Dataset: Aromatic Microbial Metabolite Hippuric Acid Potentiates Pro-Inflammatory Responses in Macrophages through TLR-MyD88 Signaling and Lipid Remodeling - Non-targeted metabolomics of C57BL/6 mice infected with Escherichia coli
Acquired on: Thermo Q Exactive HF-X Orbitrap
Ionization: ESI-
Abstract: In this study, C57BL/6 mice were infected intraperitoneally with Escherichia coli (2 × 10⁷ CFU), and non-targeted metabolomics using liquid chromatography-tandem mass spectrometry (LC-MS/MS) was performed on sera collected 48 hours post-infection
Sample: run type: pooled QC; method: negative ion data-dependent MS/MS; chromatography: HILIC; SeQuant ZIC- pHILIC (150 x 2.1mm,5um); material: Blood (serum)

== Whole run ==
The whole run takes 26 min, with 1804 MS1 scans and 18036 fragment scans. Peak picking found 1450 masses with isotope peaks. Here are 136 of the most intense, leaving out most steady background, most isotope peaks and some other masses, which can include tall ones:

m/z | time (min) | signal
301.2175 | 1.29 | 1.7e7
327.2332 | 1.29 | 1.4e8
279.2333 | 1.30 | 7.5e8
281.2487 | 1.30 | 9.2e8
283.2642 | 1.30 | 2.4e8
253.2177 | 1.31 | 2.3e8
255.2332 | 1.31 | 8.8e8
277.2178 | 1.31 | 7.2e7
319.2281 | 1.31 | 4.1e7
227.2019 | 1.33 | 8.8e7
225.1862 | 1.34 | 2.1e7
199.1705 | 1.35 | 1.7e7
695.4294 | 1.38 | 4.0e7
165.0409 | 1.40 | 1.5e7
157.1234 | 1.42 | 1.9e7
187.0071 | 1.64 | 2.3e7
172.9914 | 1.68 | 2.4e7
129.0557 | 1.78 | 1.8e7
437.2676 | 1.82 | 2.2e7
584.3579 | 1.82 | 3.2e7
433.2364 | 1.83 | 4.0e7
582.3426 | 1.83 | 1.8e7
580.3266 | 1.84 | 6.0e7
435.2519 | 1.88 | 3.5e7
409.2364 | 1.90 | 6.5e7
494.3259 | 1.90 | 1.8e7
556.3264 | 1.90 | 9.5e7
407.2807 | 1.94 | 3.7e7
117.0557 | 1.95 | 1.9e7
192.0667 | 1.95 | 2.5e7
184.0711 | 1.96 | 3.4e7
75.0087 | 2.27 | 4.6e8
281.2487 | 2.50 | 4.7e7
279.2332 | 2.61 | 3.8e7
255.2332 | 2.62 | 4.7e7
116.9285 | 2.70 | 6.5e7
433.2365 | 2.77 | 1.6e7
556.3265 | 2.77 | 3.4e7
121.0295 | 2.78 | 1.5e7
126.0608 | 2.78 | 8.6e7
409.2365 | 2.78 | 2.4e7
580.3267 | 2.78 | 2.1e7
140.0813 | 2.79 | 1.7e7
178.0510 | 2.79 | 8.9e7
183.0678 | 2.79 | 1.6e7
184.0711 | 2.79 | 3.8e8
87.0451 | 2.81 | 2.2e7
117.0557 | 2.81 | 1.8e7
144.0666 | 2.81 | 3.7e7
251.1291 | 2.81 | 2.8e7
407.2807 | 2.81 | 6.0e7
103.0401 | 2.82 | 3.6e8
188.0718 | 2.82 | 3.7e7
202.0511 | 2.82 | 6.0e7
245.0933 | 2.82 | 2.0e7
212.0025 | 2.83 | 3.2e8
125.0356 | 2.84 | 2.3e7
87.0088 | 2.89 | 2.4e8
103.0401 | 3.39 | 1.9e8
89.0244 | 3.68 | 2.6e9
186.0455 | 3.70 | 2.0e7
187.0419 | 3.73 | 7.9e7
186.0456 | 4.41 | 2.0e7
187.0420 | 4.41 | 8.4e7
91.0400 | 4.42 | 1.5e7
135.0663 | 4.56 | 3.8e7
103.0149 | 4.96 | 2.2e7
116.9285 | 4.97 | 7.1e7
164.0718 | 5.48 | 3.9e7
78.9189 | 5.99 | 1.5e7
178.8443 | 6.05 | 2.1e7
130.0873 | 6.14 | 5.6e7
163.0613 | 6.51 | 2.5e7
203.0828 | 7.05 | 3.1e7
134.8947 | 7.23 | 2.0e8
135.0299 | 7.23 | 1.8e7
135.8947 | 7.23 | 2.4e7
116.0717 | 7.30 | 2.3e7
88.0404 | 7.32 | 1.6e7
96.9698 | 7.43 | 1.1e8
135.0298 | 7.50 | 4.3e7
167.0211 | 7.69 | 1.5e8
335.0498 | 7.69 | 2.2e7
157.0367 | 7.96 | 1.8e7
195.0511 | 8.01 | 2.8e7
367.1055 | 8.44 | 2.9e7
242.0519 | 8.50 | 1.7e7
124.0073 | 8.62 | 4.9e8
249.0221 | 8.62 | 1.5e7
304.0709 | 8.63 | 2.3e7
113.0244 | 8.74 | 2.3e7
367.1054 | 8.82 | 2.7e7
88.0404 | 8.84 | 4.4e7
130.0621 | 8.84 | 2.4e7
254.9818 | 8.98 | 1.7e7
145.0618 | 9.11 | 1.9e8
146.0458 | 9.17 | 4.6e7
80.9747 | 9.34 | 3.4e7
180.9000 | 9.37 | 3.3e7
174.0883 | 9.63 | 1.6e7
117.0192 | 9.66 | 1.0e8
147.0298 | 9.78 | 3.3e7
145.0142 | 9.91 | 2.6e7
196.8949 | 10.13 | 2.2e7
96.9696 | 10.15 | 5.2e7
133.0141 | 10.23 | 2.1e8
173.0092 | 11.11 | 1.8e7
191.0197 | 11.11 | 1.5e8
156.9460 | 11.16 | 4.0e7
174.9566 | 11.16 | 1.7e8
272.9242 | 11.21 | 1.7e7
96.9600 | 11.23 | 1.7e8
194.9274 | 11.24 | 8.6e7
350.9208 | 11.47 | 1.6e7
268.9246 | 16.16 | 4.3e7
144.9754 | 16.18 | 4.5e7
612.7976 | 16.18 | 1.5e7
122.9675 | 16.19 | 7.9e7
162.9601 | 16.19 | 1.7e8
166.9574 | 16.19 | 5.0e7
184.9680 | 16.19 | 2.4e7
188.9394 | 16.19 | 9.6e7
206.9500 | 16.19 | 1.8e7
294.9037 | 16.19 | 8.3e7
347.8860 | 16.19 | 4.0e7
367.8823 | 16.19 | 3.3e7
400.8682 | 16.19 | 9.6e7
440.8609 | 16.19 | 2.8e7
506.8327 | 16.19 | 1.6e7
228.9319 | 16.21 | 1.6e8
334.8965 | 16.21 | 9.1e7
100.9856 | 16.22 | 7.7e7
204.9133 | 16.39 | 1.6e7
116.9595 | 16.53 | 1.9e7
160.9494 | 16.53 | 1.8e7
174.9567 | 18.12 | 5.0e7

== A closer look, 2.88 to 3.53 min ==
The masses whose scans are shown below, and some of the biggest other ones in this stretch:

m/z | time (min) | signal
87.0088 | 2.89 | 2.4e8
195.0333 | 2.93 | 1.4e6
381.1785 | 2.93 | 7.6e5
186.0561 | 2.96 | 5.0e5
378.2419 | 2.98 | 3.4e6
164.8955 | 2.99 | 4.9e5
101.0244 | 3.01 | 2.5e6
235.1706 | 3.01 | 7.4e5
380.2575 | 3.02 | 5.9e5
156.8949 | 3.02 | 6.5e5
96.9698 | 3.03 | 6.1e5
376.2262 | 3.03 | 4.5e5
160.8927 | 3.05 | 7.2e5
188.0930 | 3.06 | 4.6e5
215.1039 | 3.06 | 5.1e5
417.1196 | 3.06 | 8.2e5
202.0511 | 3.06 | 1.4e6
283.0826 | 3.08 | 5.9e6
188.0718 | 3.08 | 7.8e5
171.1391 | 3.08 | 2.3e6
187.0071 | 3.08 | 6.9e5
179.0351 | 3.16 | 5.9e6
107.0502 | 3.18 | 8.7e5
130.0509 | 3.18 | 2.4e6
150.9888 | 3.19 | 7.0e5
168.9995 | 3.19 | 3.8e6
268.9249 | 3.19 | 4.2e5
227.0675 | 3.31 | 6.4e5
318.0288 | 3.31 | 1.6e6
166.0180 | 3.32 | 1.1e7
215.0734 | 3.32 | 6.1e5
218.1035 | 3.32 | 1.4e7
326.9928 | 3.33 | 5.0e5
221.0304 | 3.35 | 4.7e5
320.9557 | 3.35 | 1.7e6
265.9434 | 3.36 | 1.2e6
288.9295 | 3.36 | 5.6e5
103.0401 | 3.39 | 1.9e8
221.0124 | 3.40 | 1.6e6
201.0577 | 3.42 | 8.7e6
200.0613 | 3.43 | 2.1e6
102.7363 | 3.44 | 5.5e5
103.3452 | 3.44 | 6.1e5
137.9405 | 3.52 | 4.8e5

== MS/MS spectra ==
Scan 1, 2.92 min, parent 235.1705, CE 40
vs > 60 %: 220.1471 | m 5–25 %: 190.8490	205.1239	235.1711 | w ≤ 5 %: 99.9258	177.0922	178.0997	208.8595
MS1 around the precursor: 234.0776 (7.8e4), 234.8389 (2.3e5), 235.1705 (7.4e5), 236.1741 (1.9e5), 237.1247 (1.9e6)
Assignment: Likely formula C15H24O2 ([M-H]-, ion C15H23O2-). Confidence 1.00. Class: Phenols.
Candidates for C15H24O2 [M-H]-, with the chance of each: 0.31 2,6-di-tert-butyl-4-methoxyphenol, COc1cc(C(C)(C)C)c(O)c(C(C)(C)C)c1; 0.16 2,5-Di-tert-butyl-4-methoxyphenol, COc1cc(C(C)(C)C)c(O)cc1C(C)(C)C; 0.53 none of these

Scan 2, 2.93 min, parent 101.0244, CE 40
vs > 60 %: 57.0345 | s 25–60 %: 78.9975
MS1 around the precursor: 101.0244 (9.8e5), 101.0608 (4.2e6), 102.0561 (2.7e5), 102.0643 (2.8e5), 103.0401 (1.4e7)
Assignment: The ion is C4H5O3-. May be an in-source fragment. Confidence 0.94.

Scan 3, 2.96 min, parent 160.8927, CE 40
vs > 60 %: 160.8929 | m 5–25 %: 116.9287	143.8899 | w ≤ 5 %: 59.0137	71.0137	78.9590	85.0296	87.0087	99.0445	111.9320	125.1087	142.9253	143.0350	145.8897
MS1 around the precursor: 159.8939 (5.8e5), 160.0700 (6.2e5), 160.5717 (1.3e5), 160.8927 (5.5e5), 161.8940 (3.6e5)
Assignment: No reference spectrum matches. Formula: undetermined.

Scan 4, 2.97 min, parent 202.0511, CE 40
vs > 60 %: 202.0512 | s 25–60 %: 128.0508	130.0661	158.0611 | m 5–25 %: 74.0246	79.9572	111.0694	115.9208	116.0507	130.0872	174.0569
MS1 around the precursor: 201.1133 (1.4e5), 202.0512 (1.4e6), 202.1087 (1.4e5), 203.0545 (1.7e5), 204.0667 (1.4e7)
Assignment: Assigned ions: 158.0611 C10H8NO-, 130.0661 C9H8N-. Tentatively Indole-3-pyrubate, O=C(O)C(=O)Cc1c[nH]c2ccccc12 (C11H9NO3, [M-H]-). Confidence 0.62.
Candidates for C11H9NO3 [M-H]-, with the chance of each: 0.62 Indole-3-pyrubate, O=C(O)C(=O)Cc1c[nH]c2ccccc12; 0.03 3-indol-1-yl-2-oxopropanoic acid, O=C(O)C(=O)Cn1ccc2ccccc21; 0.35 none of these

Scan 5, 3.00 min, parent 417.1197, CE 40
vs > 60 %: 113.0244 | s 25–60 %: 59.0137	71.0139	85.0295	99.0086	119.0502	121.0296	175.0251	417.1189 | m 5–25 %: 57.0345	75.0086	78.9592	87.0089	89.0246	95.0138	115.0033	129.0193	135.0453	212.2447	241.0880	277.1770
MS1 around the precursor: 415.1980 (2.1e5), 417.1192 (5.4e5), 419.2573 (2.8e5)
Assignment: Likely formula C21H22O9 ([M-H]-, ion C21H21O9-). Confidence 0.97.
Candidates for C21H22O9 [M-H]-, with the chance of each: 0.15 Equol 4'-O-glucuronide, O=C(O)C1OC(Oc2ccc(C3COc4cc(O)ccc4C3)cc2)C(O)C(O)C1O; 0.13 Equol 7-O-glucuronide, O=C(O)C1OC(Oc2ccc3c(c2)OCC(c2ccc(O)cc2)C3)C(O)C(O)C1O; 0.72 none of these

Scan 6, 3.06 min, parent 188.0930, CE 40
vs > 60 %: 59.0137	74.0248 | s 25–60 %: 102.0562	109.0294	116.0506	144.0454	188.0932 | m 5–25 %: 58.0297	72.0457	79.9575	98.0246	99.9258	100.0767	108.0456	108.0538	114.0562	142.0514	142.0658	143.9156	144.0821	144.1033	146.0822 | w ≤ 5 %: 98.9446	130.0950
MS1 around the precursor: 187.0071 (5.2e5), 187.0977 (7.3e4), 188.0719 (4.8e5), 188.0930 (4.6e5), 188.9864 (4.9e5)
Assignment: The ion is C8H14NO4-. Confidence 0.97.

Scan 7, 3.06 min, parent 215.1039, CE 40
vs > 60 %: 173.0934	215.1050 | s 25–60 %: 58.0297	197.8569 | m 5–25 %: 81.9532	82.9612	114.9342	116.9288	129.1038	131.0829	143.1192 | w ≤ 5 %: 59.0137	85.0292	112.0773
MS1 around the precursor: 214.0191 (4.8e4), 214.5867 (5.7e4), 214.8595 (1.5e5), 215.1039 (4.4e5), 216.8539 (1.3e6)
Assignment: Assigned ions: 173.0934 C7H13N2O3-, 131.0829 C5H11N2O2-, 129.1038 C6H13N2O-, 58.0297 C2H4NO-. The ion is C9H15N2O4-. Confidence 1.00. Class: Carboxylic acids and derivatives.

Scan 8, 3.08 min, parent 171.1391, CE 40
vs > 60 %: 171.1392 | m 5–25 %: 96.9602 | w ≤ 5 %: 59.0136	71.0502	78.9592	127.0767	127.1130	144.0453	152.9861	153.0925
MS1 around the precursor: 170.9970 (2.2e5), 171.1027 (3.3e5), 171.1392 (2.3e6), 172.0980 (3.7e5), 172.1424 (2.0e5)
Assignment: Peaks explained: 127.1130 C8H15O-, 127.0767 C7H11O2-. Likely formula C10H20O2 ([M-H]-, ion C10H19O2-).

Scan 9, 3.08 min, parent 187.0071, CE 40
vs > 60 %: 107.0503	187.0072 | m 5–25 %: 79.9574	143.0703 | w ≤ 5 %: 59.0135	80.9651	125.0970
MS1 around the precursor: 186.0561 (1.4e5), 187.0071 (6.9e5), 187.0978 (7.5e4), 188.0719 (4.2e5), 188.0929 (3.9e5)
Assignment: Fragments: 107.0503 C7H7O-, 80.9651 HO3S-. [M-H]- of C7H8O4S, probably p-Cresol sulfate, Cc1ccc(OS(=O)(=O)O)cc1. Confidence 0.73. Class: Organic sulfuric acids and derivatives.
Candidates for C7H8O4S [M-H]-, with the chance of each: 0.73 p-Cresol sulfate, Cc1ccc(OS(=O)(=O)O)cc1; 0.05 o-cresol sulfate, Cc1ccccc1OS(=O)(=O)O; 0.22 none of these

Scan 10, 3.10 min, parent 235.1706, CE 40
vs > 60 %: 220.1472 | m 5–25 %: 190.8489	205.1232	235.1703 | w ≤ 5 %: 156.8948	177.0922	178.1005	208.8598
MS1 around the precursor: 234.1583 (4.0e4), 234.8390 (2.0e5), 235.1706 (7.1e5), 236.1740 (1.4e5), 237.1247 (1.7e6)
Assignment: Likely formula C15H24O2 ([M-H]-, ion C15H23O2-). Confidence 1.00.
Candidates for C15H24O2 [M-H]-, with the chance of each: 0.31 2,6-di-tert-butyl-4-methoxyphenol, COc1cc(C(C)(C)C)c(O)c(C(C)(C)C)c1; 0.16 2,5-Di-tert-butyl-4-methoxyphenol, COc1cc(C(C)(C)C)c(O)cc1C(C)(C)C; 0.53 none of these

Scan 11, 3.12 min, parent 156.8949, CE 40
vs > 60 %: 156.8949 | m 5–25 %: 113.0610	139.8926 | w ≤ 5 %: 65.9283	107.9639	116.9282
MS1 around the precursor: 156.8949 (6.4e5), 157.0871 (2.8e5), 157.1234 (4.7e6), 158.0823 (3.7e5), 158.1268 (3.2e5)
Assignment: Reads as inorganic or metal-containing ion. Confidence 0.65. The spectrum may be mixed.

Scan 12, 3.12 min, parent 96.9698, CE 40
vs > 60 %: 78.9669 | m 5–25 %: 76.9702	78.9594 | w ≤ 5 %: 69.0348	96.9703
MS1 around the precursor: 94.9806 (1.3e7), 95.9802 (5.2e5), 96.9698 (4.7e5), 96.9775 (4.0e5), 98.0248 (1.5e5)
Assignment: Reads as inorganic or metal-containing ion. Confidence 0.80. The spectrum may be mixed.

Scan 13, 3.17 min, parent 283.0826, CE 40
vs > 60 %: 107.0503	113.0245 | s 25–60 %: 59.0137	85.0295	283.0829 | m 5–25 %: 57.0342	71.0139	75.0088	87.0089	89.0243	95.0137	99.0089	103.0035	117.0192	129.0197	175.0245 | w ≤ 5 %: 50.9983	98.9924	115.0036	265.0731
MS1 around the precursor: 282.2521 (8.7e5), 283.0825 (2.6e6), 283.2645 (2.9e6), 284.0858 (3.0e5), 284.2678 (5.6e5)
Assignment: [M-H]- of P-cresol glucuronide (C13H16O7); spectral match. Cc1ccc(OC2OC(C(=O)O)C(O)C(O)C2O)cc1 Regioisomers cannot be ruled out by MS2.

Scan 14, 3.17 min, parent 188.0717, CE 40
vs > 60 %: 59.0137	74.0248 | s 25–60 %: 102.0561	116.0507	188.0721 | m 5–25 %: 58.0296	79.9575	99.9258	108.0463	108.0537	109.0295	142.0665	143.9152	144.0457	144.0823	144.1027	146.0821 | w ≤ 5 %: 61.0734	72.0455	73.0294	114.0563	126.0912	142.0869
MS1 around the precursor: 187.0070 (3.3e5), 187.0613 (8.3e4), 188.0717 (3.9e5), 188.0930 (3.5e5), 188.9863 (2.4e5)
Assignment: The ion is C11H10NO2-. Confidence 1.00.

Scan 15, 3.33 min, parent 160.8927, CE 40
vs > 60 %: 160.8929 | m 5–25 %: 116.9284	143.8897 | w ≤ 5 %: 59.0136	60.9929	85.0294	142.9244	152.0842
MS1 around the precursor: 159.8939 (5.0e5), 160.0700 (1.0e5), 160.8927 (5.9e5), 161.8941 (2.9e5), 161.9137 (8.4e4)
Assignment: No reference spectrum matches. Formula: undetermined.

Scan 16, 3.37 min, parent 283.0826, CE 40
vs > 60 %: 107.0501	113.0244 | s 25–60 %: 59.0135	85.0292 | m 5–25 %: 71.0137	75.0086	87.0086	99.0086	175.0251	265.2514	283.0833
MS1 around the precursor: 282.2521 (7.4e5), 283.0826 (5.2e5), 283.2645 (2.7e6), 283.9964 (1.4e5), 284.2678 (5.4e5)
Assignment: Tentative: P-cresol glucuronide (C13H16O7, [M-H]-), OC(=O)C1OC(Oc2ccc(C)cc2)C(O)C(O)C1O, or a close isomer.

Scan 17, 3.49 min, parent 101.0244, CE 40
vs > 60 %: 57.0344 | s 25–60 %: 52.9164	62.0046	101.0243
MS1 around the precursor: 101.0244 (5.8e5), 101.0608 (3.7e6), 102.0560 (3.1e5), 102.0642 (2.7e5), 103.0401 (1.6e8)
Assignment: The ion is C4H5O3-. Confidence 1.00.

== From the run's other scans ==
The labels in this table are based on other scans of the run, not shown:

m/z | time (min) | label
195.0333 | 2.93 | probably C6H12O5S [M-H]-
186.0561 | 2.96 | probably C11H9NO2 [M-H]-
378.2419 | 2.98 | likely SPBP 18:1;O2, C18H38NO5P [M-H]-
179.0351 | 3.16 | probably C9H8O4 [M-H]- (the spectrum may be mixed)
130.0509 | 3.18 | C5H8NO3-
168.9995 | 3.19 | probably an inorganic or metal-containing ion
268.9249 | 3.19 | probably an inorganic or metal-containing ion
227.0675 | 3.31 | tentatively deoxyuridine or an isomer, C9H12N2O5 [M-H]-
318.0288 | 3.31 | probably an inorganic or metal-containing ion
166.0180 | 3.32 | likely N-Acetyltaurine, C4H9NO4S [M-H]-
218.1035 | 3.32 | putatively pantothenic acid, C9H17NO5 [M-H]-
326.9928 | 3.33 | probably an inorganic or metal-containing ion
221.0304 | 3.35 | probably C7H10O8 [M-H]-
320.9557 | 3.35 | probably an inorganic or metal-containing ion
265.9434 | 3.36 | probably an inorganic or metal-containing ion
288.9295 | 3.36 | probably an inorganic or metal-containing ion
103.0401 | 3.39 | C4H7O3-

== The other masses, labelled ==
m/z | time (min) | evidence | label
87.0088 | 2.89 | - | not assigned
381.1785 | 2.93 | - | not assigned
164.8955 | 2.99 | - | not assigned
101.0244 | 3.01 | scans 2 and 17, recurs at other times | probably C4H5O3- (perhaps background, or a peak's tail)
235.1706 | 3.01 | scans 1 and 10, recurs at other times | probably C15H24O2 [M-H]- (perhaps background, or a peak's tail)
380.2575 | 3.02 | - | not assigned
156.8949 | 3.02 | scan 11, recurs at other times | probably an inorganic or metal-containing ion (perhaps background, or a peak's tail)
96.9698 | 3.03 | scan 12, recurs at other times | probably an inorganic or metal-containing ion (perhaps background, or a peak's tail)
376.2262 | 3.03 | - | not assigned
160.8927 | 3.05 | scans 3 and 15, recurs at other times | not assigned (perhaps background, or a peak's tail)
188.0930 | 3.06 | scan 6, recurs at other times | C8H14NO4- (perhaps background, or a peak's tail)
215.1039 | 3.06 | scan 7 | C9H15N2O4-
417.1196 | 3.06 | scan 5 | probably C21H22O9 [M-H]-
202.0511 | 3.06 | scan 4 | tentatively Indole-3-pyrubate, C11H9NO3 [M-H]-
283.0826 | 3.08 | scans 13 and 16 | putatively P-cresol glucuronide or an isomer, C13H16O7 [M-H]-
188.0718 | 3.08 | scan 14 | C11H10NO2-
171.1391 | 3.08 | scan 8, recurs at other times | probably C10H20O2 [M-H]- (perhaps background, or a peak's tail)
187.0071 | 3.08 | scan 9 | likely p-Cresol sulfate, C7H8O4S [M-H]-
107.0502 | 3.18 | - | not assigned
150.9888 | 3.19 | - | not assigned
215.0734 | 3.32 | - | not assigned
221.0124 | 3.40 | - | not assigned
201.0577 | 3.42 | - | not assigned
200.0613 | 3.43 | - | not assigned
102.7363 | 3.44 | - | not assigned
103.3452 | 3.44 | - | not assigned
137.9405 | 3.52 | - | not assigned